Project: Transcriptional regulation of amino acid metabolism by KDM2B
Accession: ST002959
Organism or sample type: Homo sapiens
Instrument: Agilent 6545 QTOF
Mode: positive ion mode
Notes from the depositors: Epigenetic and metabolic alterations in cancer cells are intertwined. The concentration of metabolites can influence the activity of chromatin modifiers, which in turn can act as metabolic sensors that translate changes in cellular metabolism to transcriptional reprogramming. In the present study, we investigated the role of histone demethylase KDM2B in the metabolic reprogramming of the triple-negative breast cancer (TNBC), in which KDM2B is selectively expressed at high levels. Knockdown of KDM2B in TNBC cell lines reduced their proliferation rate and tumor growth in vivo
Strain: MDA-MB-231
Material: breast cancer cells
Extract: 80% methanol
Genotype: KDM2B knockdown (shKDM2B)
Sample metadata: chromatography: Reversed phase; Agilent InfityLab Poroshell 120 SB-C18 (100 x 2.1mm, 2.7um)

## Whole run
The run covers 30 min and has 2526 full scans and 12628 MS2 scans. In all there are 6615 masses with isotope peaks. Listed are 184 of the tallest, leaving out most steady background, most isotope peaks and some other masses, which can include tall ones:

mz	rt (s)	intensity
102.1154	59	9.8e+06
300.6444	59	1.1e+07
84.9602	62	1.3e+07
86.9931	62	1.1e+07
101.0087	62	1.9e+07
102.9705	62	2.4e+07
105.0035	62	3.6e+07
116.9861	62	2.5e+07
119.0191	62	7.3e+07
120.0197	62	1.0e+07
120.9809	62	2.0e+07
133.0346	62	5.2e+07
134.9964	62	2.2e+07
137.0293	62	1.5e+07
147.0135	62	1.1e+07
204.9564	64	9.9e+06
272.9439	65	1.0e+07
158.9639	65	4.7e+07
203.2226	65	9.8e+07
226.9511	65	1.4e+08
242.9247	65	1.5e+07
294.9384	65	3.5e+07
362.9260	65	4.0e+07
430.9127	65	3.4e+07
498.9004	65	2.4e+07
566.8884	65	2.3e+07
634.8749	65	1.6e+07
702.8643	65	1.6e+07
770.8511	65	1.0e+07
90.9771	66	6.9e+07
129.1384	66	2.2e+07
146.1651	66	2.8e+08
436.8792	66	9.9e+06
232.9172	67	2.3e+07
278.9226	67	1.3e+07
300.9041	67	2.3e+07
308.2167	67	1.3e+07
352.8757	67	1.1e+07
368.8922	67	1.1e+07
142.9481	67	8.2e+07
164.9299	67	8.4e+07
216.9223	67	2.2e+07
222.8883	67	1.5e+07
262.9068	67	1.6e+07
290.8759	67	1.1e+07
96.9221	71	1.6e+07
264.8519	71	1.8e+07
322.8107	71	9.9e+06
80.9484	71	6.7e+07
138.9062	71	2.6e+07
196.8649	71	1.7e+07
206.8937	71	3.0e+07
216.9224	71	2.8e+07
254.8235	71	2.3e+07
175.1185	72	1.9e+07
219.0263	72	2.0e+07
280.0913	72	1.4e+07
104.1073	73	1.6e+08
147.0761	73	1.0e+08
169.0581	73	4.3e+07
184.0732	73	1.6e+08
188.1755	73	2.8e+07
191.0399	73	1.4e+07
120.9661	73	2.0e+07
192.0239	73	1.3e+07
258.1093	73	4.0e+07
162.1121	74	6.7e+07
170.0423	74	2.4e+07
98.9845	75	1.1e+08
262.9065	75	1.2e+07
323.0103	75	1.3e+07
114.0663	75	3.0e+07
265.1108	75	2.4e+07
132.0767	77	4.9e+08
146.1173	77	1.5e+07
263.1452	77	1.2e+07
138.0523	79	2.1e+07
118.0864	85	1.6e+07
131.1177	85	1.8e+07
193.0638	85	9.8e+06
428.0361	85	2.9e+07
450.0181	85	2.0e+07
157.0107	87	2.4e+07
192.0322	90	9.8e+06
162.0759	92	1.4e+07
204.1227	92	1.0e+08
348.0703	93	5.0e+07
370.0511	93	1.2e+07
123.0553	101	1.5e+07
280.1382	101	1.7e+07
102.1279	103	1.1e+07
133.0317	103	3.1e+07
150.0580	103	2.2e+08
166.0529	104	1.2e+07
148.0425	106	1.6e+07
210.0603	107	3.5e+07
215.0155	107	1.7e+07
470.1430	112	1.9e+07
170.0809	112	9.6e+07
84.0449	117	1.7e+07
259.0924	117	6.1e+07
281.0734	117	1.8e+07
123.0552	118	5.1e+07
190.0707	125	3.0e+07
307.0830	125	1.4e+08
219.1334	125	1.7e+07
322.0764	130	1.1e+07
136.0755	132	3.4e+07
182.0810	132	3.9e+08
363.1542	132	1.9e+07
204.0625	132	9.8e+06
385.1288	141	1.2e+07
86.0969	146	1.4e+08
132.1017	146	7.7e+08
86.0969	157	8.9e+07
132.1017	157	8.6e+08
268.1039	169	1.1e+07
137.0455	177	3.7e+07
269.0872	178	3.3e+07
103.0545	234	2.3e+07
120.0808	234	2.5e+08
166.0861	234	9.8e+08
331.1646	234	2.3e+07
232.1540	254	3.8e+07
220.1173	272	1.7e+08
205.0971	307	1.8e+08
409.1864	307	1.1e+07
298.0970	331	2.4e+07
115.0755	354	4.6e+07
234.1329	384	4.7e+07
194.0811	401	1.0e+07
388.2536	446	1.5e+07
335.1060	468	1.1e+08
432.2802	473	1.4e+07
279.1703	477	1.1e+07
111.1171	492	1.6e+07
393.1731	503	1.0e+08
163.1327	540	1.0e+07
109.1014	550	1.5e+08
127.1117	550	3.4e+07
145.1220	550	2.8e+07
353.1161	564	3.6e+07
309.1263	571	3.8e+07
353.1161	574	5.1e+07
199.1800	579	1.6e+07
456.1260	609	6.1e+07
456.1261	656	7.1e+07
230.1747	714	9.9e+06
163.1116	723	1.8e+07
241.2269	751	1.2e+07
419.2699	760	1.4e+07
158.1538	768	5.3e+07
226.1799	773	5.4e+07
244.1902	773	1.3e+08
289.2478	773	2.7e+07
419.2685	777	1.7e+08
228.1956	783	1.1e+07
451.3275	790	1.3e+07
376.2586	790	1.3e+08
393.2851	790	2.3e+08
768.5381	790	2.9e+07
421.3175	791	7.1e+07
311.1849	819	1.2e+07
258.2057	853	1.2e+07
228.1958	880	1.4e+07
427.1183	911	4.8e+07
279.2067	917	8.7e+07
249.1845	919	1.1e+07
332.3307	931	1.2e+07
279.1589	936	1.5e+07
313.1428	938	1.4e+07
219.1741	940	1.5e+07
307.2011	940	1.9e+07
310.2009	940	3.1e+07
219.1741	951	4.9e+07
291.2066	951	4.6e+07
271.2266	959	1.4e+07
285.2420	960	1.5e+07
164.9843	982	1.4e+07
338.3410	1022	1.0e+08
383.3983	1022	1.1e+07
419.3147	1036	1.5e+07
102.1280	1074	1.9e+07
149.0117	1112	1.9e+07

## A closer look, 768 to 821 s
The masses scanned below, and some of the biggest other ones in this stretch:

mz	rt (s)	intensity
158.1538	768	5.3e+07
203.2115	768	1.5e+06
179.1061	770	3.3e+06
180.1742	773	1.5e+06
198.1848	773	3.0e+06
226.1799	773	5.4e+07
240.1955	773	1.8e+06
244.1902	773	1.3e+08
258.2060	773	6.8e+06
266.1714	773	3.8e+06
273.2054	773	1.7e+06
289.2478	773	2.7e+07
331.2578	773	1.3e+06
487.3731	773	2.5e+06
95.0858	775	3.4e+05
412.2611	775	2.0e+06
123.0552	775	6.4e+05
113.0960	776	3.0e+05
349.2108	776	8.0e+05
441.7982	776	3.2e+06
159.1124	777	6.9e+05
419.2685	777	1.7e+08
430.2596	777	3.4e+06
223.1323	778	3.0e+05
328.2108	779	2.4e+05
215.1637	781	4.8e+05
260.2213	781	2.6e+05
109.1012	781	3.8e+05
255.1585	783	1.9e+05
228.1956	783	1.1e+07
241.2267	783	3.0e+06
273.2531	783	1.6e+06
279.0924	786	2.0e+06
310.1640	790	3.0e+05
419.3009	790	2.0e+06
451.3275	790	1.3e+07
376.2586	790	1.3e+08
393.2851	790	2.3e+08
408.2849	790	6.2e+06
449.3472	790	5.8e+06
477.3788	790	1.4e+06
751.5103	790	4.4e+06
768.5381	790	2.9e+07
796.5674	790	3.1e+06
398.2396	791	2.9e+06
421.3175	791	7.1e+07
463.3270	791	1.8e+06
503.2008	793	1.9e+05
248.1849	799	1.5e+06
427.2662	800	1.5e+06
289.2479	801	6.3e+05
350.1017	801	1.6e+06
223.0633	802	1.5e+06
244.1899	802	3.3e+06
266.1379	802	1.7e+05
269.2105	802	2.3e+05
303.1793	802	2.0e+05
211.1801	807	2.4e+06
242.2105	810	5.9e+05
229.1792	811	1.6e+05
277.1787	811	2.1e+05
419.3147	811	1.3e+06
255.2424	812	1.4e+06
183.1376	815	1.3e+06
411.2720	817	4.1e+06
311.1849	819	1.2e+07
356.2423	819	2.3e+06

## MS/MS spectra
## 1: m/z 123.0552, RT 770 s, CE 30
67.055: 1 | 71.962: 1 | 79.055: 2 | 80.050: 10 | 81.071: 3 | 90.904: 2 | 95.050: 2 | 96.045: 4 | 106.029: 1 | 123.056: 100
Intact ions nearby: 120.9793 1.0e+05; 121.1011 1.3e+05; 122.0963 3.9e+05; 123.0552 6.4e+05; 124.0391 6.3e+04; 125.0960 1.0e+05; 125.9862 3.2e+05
[M+H]+ of C6H6N2O; probably Nicotinamide, NC(=O)c1cccnc1 or a near isomer. Likely class: Pyridines and derivatives.
Candidates for C6H6N2O [M+H]+, with the chance of each:
- Nicotinamide, NC(=O)c1cccnc1: 0.43
- Isonicotinamide, NC(=O)c1ccncc1: 0.05
- not listed: 0.52
Peak formulas, by exact mass:
- 67.055 C5H7+ (loss of CN2O)
- 80.050 C5H6N+ (loss of HNCO)
- 96.045 C5H6NO+ (loss of HCN)
- 106.029 C6H4NO+ (loss of NH3)
- 123.056 precursor

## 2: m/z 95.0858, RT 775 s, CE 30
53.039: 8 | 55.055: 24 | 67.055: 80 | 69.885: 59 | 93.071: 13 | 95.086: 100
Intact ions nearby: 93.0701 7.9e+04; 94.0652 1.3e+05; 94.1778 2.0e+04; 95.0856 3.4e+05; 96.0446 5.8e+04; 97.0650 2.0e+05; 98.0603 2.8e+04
Losses from the precursor: C2H4 to 67.055, C3H6 to 53.039. Small ions: 93.071 C7H9+. No formula scored well. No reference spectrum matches.

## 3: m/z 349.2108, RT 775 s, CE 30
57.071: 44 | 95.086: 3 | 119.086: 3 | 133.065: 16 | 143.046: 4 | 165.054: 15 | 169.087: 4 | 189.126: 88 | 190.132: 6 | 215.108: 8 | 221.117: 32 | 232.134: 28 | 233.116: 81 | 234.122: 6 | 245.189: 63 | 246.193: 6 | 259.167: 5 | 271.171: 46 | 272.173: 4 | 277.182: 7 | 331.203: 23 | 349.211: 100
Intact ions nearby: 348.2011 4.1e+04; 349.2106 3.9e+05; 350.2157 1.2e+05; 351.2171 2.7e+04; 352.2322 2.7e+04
C19H29N2O4+; most likely C19H28N2O4 as [M+H]+. No structure assigned.

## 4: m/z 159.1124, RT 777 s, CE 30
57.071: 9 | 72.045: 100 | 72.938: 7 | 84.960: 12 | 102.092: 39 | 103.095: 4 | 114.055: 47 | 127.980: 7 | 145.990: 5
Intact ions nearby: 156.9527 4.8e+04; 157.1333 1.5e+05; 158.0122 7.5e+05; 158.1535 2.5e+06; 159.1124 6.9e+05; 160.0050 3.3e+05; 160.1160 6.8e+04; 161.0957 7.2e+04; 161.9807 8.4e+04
[M+H]+ of C7H14N2O2; best candidate, uncertain: N,N-dimethylmorpholine-4-carboxamide, CN(C)C(=O)N1CCOCC1.
Candidates for C7H14N2O2 [M+H]+, with the chance of each:
- N,N-dimethylmorpholine-4-carboxamide, CN(C)C(=O)N1CCOCC1: 0.55
- not listed: 0.45
Peak formulas, by exact mass:
- 57.071 C4H9+
- 72.045 C3H6NO+ (loss of C4H9NO)
- 102.092 C5H12NO+ (loss of C2H3NO)
- 114.055 C5H8NO2+ (loss of C2H7N)

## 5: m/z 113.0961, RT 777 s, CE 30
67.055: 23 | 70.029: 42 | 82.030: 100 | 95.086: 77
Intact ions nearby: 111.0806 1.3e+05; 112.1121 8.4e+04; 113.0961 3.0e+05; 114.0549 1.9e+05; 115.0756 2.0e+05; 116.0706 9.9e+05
Tentative composition C7H13O+.

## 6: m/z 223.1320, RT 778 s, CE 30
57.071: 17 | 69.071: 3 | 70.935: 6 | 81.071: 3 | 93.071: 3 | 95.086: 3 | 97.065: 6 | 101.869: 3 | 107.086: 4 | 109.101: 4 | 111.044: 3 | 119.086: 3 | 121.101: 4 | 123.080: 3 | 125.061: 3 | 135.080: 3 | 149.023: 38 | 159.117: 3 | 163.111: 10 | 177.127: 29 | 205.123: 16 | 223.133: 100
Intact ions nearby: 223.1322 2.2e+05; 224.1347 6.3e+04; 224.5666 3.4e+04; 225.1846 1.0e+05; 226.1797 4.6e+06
C13H19O3+; most likely C13H18O3 as [M+H]+. No structure assigned.

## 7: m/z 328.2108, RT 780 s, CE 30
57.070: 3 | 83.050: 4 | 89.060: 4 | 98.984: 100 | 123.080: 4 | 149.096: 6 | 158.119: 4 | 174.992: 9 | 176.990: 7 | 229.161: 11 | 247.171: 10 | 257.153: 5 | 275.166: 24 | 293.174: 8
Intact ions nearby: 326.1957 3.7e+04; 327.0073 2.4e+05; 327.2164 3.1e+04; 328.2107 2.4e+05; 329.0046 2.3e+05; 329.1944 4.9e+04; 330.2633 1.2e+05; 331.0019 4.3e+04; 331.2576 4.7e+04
Tentative composition C17H30NO5+. Much of the strong signal is not assigned to this ion.

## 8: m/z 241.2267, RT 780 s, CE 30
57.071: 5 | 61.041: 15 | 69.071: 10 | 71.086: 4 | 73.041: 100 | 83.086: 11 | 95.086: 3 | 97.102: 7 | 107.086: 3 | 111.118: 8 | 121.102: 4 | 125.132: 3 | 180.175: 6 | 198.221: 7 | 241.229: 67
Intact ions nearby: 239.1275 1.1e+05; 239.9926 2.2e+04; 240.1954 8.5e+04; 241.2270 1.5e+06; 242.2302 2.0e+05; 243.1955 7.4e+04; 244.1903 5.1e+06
C14H29N2O+; most likely C14H28N2O as [M+H]+. No structure assigned.
Candidates for C14H28N2O [M+H]+, with the chance of each:
- 4-undecylimidazolidin-2-one, CCCCCCCCCCCC1CNC(=O)N1: 0.08
- 5,5-dipentyl-1,3-diazinan-2-one, CCCCCC1(CCCCC)CNC(=O)NC1: 0.07
- 4,5,6-tri(propan-2-yl)-1,3-diazepan-2-one, CC(C)C1CNC(=O)NC(C(C)C)C1C(C)C: 0.04
- CCCCCC1(CCCCC)CCNC(=O)N1 (in silico): 0.03
- not listed: 0.78
Peak formulas, by exact mass:
- 57.071 C4H9+
- 69.071 C5H9+
- 73.041 C2H5N2O+
- 83.086 C6H11+
- 97.102 C7H13+
- 111.118 C8H15+
- 180.175 C12H22N+ (loss of C2H7NO)
- 241.229 precursor

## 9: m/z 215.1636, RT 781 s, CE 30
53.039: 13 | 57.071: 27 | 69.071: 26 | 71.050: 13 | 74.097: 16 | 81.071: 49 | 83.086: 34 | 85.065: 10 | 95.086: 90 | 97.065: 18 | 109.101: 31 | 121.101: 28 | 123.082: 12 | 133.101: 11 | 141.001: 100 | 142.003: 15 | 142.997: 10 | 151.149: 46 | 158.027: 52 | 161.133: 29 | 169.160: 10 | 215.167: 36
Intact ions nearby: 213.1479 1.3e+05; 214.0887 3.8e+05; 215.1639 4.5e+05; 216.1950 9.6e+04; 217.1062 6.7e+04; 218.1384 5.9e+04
C12H23O3+; most likely C12H22O3 as [M+H]+. No structure assigned.
Peak formulas, by exact mass:
- 53.039 C4H5+
- 57.071 C4H9+
- 69.071 C5H9+
- 71.050 C4H7O+
- 81.071 C6H9+
- 83.086 C6H11+
- 85.065 C5H9O+
- 95.086 C7H11+
- 97.065 C6H9O+
- 109.101 C8H13+
- 121.101 C9H13+
- 133.101 C10H13+
- 151.149 C11H19+ (loss of CH2O2 + H2O)
- 161.133 C12H17+ (loss of 3 H2O)
- 169.160 C11H21O+ (loss of CH2O2)
- 215.167 precursor

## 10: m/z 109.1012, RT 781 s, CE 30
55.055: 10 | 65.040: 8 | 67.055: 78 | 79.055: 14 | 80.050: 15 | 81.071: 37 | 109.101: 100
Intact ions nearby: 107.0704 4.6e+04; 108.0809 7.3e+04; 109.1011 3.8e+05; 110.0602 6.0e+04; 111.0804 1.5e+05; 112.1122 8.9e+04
Composition C8H13+; not identified further. This scan alone may not settle the call.
Peak formulas, by exact mass:
- 67.055 C5H7+ (loss of C3H6)
- 79.055 C6H7+ (loss of C2H6)
- 81.071 C6H9+ (loss of C2H4)
- 109.101 precursor

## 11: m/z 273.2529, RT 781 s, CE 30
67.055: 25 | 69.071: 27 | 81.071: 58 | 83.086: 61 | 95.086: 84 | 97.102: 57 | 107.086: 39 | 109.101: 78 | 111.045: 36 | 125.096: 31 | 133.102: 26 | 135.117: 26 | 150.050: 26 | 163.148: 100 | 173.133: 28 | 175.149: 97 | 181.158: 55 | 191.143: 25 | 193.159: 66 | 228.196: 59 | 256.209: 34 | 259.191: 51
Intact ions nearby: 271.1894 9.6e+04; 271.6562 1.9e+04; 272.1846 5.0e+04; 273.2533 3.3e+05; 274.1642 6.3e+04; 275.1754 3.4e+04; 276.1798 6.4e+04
Losses from the precursor: C2H7N to 228.196. Small ions: 97.102 C7H13+, 83.086 C6H11+, 69.071 C5H9+, 67.055 C5H7+. Candidate ion formulas, none certain: C15H33N2O2+ 0.31. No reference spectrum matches.

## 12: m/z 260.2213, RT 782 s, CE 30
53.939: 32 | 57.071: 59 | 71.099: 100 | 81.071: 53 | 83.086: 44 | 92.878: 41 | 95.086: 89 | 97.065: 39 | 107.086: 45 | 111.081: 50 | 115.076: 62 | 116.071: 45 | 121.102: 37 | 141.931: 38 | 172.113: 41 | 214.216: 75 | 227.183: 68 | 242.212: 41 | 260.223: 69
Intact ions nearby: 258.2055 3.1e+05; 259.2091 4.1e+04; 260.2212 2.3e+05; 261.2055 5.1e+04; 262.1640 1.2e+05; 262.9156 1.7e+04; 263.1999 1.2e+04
Composition C14H30NO3+; not identified further.
Peak formulas, by exact mass:
- 57.071 C4H9+
- 81.071 C6H9+
- 83.086 C6H11+
- 95.086 C7H11+
- 97.065 C6H9O+
- 107.086 C8H11+
- 111.081 C7H11O+
- 115.076 C6H11O2+
- 116.071 C5H10NO2+
- 121.102 C9H13+
- 214.216 C13H28NO+ (loss of CH2O2)
- 242.212 C14H28NO2+ (loss of H2O)
- 260.223 precursor

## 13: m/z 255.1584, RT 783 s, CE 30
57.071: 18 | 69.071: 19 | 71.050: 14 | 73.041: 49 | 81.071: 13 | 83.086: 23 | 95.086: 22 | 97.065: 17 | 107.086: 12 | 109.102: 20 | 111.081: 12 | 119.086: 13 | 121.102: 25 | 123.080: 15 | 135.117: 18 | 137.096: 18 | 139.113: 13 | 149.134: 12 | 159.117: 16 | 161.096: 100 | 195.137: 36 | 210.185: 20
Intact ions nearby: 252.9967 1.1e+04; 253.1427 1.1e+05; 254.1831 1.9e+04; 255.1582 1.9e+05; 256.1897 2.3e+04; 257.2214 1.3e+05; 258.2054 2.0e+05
C14H23O4+; most likely C14H22O4 as [M+H]+. No structure assigned.
Peak formulas, by exact mass:
- 57.071 C4H9+
- 69.071 C5H9+
- 71.050 C4H7O+
- 81.071 C6H9+
- 83.086 C6H11+
- 95.086 C7H11+
- 97.065 C6H9O+
- 107.086 C8H11+
- 109.102 C8H13+
- 111.081 C7H11O+
- 119.086 C9H11+
- 121.102 C9H13+
- 123.080 C8H11O+
- 135.117 C10H15+
- 137.096 C9H13O+
- 139.113 C9H15O+
- 149.134 C11H17+
- 159.117 C12H15+
- 161.096 C11H13O+

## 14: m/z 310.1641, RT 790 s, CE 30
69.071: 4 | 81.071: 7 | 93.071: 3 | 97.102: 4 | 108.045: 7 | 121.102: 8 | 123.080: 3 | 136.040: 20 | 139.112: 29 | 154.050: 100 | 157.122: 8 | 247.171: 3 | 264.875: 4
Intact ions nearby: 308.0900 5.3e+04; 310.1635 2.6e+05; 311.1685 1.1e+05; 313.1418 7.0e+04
Small ions: 157.122 C9H17O2+, 154.050 C7H8NO3+, 139.112 C9H15O+, 81.071 C6H9+. No formula scored well. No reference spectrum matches.

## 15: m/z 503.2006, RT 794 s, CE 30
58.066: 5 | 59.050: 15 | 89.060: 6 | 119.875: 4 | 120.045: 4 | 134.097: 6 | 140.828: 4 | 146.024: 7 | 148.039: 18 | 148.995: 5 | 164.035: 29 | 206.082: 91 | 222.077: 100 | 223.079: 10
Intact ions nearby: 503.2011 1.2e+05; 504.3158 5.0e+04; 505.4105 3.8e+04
Small ions: 134.097 C9H12N+, 89.060 C4H9O2+. No formula scored well. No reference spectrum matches.

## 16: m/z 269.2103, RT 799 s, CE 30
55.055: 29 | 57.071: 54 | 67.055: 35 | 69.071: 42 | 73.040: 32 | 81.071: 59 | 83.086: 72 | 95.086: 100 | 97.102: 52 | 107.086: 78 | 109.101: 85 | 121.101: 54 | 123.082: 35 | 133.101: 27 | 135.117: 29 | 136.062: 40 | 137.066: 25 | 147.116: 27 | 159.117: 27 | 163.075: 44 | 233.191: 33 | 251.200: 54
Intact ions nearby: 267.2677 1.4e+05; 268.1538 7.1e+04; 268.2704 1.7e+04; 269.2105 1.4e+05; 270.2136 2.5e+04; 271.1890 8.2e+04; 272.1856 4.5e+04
Composition C16H29O3+; not identified further.
Peak formulas, by exact mass:
- 55.055 C4H7+
- 57.071 C4H9+
- 67.055 C5H7+
- 69.071 C5H9+
- 81.071 C6H9+
- 83.086 C6H11+
- 95.086 C7H11+
- 97.102 C7H13+
- 107.086 C8H11+
- 109.101 C8H13+
- 121.101 C9H13+
- 123.082 C8H11O+
- 133.101 C10H13+
- 135.117 C10H15+
- 233.191 C16H25O+ (loss of 2 H2O)

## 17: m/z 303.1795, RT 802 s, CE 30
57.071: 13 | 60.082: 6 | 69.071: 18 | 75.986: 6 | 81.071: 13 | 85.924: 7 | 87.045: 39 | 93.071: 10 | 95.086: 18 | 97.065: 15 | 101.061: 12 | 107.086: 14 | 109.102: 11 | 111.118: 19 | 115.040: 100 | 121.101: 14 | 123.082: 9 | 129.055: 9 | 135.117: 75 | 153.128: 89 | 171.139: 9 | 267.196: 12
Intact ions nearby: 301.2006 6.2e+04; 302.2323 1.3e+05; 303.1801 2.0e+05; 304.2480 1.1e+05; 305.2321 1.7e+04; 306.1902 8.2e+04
C15H27O6+; most likely C15H26O6 as [M+H]+. No structure assigned.
Peak formulas, by exact mass:
- 57.071 C4H9+
- 69.071 C5H9+
- 81.071 C6H9+
- 87.045 C4H7O2+
- 93.071 C7H9+
- 95.086 C7H11+
- 97.065 C6H9O+
- 107.086 C8H11+
- 109.102 C8H13+
- 111.118 C8H15+
- 115.040 C5H7O3+
- 121.101 C9H13+
- 123.082 C8H11O+
- 129.055 C6H9O3+
- 135.117 C10H15+
- 153.128 C10H17O+
- 171.139 C10H19O2+

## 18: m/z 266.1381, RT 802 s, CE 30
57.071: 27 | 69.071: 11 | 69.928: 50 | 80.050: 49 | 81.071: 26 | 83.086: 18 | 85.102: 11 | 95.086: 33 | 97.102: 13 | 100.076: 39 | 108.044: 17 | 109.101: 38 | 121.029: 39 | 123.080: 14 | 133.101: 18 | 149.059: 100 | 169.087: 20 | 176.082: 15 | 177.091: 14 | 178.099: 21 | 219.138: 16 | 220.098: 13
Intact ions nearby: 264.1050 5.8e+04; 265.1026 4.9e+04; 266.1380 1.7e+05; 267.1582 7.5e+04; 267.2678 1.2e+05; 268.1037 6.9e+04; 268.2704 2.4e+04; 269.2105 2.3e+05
Composition C14H20NO4+; not identified further.
Peak formulas, by exact mass:
- 57.071 C4H9+
- 69.071 C5H9+
- 80.050 C5H6N+
- 81.071 C6H9+
- 83.086 C6H11+
- 85.102 C6H13+
- 95.086 C7H11+
- 97.102 C7H13+
- 100.076 C5H10NO+
- 108.044 C6H6NO+
- 109.101 C8H13+
- 121.029 C7H5O2+
- 123.080 C8H11O+
- 133.101 C10H13+
- 149.059 C9H9O2+
- 169.087 C9H13O3+ (loss of C5H7NO)
- 177.091 C11H13O2+ (loss of C3H7NO2)
- 178.099 C11H14O2+•
- 220.098 C12H14NO3+ (loss of C2H6O)

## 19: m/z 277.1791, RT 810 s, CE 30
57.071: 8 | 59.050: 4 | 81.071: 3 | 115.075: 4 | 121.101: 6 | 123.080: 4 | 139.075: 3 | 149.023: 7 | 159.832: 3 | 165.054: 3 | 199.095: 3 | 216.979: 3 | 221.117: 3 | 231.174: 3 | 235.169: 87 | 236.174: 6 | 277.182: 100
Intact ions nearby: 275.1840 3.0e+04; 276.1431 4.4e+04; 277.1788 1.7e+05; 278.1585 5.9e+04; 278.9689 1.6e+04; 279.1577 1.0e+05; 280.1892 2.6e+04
C17H25O3+; most likely C17H24O3 as [M+H]+. No structure assigned.
Candidates for C17H24O3 [M+H]+, with the chance of each:
- (2,6-ditert-butyl-4-formylphenyl) acetate, CC(=O)Oc1c(C(C)(C)C)cc(C=O)cc1C(C)(C)C: 0.25
- (3,6-ditert-butyl-2-formylphenyl) acetate, CC(=O)Oc1c(C(C)(C)C)ccc(C(C)(C)C)c1C=O: 0.06
- (2,4-ditert-butyl-6-formylphenyl) acetate, CC(=O)Oc1c(C=O)cc(C(C)(C)C)cc1C(C)(C)C: 0.05
- [3-(3,5,5-trimethylhexanoyl)phenyl] acetate, CC(=O)Oc1cccc(C(=O)CC(C)CC(C)(C)C)c1: 0.04
- not listed: 0.60
Peak formulas, by exact mass:
- 57.071 C4H9+
- 59.050 C3H7O+
- 115.075 C6H11O2+
- 121.101 C9H13+
- 123.080 C8H11O+
- 149.023 C8H5O3+
- 235.169 C15H23O2+ (loss of C2H2O)
- 277.182 precursor

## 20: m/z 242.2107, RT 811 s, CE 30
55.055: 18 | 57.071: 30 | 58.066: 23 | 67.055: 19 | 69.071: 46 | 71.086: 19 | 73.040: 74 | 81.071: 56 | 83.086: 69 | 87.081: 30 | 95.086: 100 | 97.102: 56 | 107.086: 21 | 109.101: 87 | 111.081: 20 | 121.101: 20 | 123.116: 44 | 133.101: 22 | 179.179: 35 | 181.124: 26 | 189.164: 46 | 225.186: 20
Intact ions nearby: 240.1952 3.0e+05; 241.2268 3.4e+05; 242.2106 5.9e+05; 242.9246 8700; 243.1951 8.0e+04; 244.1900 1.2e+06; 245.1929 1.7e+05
Tentative composition C14H28NO2+. This spectrum alone may not be enough to confirm it.
Peak formulas, by exact mass:
- 55.055 C4H7+
- 57.071 C4H9+
- 58.066 C3H8N+
- 67.055 C5H7+
- 69.071 C5H9+
- 71.086 C5H11+
- 81.071 C6H9+
- 83.086 C6H11+
- 87.081 C5H11O+
- 95.086 C7H11+
- 97.102 C7H13+
- 107.086 C8H11+
- 109.101 C8H13+
- 111.081 C7H11O+
- 121.101 C9H13+
- 123.116 C9H15+
- 133.101 C10H13+
- 179.179 C13H23+ (loss of CH5NO2)
- 189.164 C14H21+ (loss of 2 H2O + NH3)
- 225.186 C14H25O2+ (loss of NH3)

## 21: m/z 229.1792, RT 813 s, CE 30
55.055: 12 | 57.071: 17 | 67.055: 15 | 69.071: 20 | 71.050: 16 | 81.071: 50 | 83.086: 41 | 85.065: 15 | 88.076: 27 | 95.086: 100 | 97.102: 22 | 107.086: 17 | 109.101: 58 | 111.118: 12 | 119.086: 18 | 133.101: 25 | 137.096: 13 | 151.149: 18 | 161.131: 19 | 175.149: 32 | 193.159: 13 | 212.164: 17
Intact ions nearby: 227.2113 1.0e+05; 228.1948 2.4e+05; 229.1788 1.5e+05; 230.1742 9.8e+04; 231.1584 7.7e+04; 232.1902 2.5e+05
C13H25O3+; most likely C13H24O3 as [M+H]+. No structure assigned.
Peak formulas, by exact mass:
- 55.055 C4H7+
- 57.071 C4H9+
- 67.055 C5H7+
- 69.071 C5H9+
- 71.050 C4H7O+
- 81.071 C6H9+
- 83.086 C6H11+
- 85.065 C5H9O+
- 95.086 C7H11+
- 97.102 C7H13+
- 107.086 C8H11+
- 109.101 C8H13+
- 111.118 C8H15+
- 119.086 C9H11+
- 133.101 C10H13+
- 151.149 C11H19+ (loss of C2H6O3)
- 175.149 C13H19+ (loss of 3 H2O)
- 193.159 C13H21O+ (loss of 2 H2O)

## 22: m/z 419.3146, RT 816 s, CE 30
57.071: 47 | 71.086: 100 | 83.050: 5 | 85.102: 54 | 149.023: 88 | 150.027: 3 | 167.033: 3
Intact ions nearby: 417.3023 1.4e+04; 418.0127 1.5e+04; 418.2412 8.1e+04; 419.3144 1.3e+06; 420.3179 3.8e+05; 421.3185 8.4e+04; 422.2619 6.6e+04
Small ions: 85.102 C6H13+, 71.086 C5H11+. No formula scored well. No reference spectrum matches.

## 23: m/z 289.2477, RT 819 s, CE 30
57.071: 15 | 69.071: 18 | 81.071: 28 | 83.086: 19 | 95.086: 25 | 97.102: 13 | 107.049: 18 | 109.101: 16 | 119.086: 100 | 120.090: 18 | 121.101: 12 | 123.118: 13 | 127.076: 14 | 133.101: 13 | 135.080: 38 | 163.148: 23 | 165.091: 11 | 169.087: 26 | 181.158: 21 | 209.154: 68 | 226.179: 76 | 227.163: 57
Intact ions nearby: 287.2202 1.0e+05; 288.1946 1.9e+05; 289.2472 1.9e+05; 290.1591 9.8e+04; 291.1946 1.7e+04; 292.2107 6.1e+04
Small ions: 97.102 C7H13+, 83.086 C6H11+, 81.071 C6H9+, 69.071 C5H9+. No formula scored well. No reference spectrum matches.

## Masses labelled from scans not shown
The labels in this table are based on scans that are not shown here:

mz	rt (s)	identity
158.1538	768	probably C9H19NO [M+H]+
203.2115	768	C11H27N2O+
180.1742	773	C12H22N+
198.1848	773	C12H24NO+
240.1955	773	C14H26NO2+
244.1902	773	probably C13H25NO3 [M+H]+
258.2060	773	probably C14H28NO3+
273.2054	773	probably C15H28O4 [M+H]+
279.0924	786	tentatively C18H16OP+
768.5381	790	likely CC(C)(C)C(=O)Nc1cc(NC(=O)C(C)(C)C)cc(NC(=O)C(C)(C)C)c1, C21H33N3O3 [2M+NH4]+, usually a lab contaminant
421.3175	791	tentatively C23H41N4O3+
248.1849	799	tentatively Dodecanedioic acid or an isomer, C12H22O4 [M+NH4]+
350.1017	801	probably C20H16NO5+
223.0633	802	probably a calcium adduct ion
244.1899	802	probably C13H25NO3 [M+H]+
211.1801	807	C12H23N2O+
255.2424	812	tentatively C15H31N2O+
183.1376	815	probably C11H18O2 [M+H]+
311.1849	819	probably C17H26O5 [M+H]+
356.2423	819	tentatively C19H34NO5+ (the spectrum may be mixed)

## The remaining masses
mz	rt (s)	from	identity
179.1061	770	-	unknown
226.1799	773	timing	probably [M+H-H2O]+ of the molecule that gives 244.1902 (C13H25NO3)
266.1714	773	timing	probably [M+Na]+ of the molecule that gives 244.1902 (C13H25NO3)
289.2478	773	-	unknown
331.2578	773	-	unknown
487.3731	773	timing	probably [2M+H]+ of the molecule that gives 244.1902 (C13H25NO3)
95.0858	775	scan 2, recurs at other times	unknown (perhaps background, or a peak's tail)
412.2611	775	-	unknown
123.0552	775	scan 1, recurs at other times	likely Nicotinamide or an isomer, C6H6N2O [M+H]+ (perhaps background, or a peak's tail)
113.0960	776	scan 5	tentatively C7H13O+
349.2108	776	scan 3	probably C19H28N2O4 [M+H]+
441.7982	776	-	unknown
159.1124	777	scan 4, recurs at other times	tentatively N,N-dimethylmorpholine-4-carboxamide, C7H14N2O2 [M+H]+ (perhaps background, or a peak's tail)
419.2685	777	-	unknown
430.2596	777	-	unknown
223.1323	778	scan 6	probably C13H18O3 [M+H]+
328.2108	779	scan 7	tentatively C17H30NO5+ (the spectrum may be mixed)
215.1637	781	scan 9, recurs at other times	probably C12H22O3 [M+H]+ (perhaps background, or a peak's tail)
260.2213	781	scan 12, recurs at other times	C14H30NO3+ (perhaps background, or a peak's tail)
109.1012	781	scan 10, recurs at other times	probably C8H13+ (perhaps background, or a peak's tail)
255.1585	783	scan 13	probably C14H22O4 [M+H]+
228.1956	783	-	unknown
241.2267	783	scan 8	probably C14H28N2O [M+H]+
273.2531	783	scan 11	unknown
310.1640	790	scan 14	unknown
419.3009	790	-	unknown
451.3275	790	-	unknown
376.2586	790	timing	probably [M+H]+ of the molecule that gives 768.5381 (C21H33N3O3), usually a lab contaminant
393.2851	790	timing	probably [M+NH4]+ of the molecule that gives 768.5381 (C21H33N3O3), usually a lab contaminant
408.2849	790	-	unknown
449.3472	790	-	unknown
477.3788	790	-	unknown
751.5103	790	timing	probably [2M+H]+ of the molecule that gives 768.5381 (C21H33N3O3), usually a lab contaminant
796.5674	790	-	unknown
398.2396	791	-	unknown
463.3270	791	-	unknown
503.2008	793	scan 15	unknown
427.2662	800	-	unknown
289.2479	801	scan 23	unknown
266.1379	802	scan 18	C14H20NO4+
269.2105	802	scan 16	C16H29O3+
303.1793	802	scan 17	probably C15H26O6 [M+H]+
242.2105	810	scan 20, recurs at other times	tentatively C14H28NO2+ (perhaps background, or a peak's tail)
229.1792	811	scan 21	probably C13H24O3 [M+H]+
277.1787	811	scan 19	probably C17H24O3 [M+H]+
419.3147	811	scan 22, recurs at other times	unknown (perhaps background, or a peak's tail)
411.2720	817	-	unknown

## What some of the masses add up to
- At 773 s, 4 masses probably come from one molecule, C13H25NO3: 244.1902 [M+H]+, 266.1714 [M+Na]+, 226.1799 [M+H-H2O]+ and 487.3731 [2M+H]+.
- At 790 s, 4 masses probably come from one molecule, likely CC(C)(C)C(=O)Nc1cc(NC(=O)C(C)(C)C)cc(NC(=O)C(C)(C)C)c1 (C21H33N3O3), usually a lab contaminant: 768.5381 [2M+NH4]+, 376.2586 [M+H]+, 393.2851 [M+NH4]+ and 751.5103 [2M+H]+.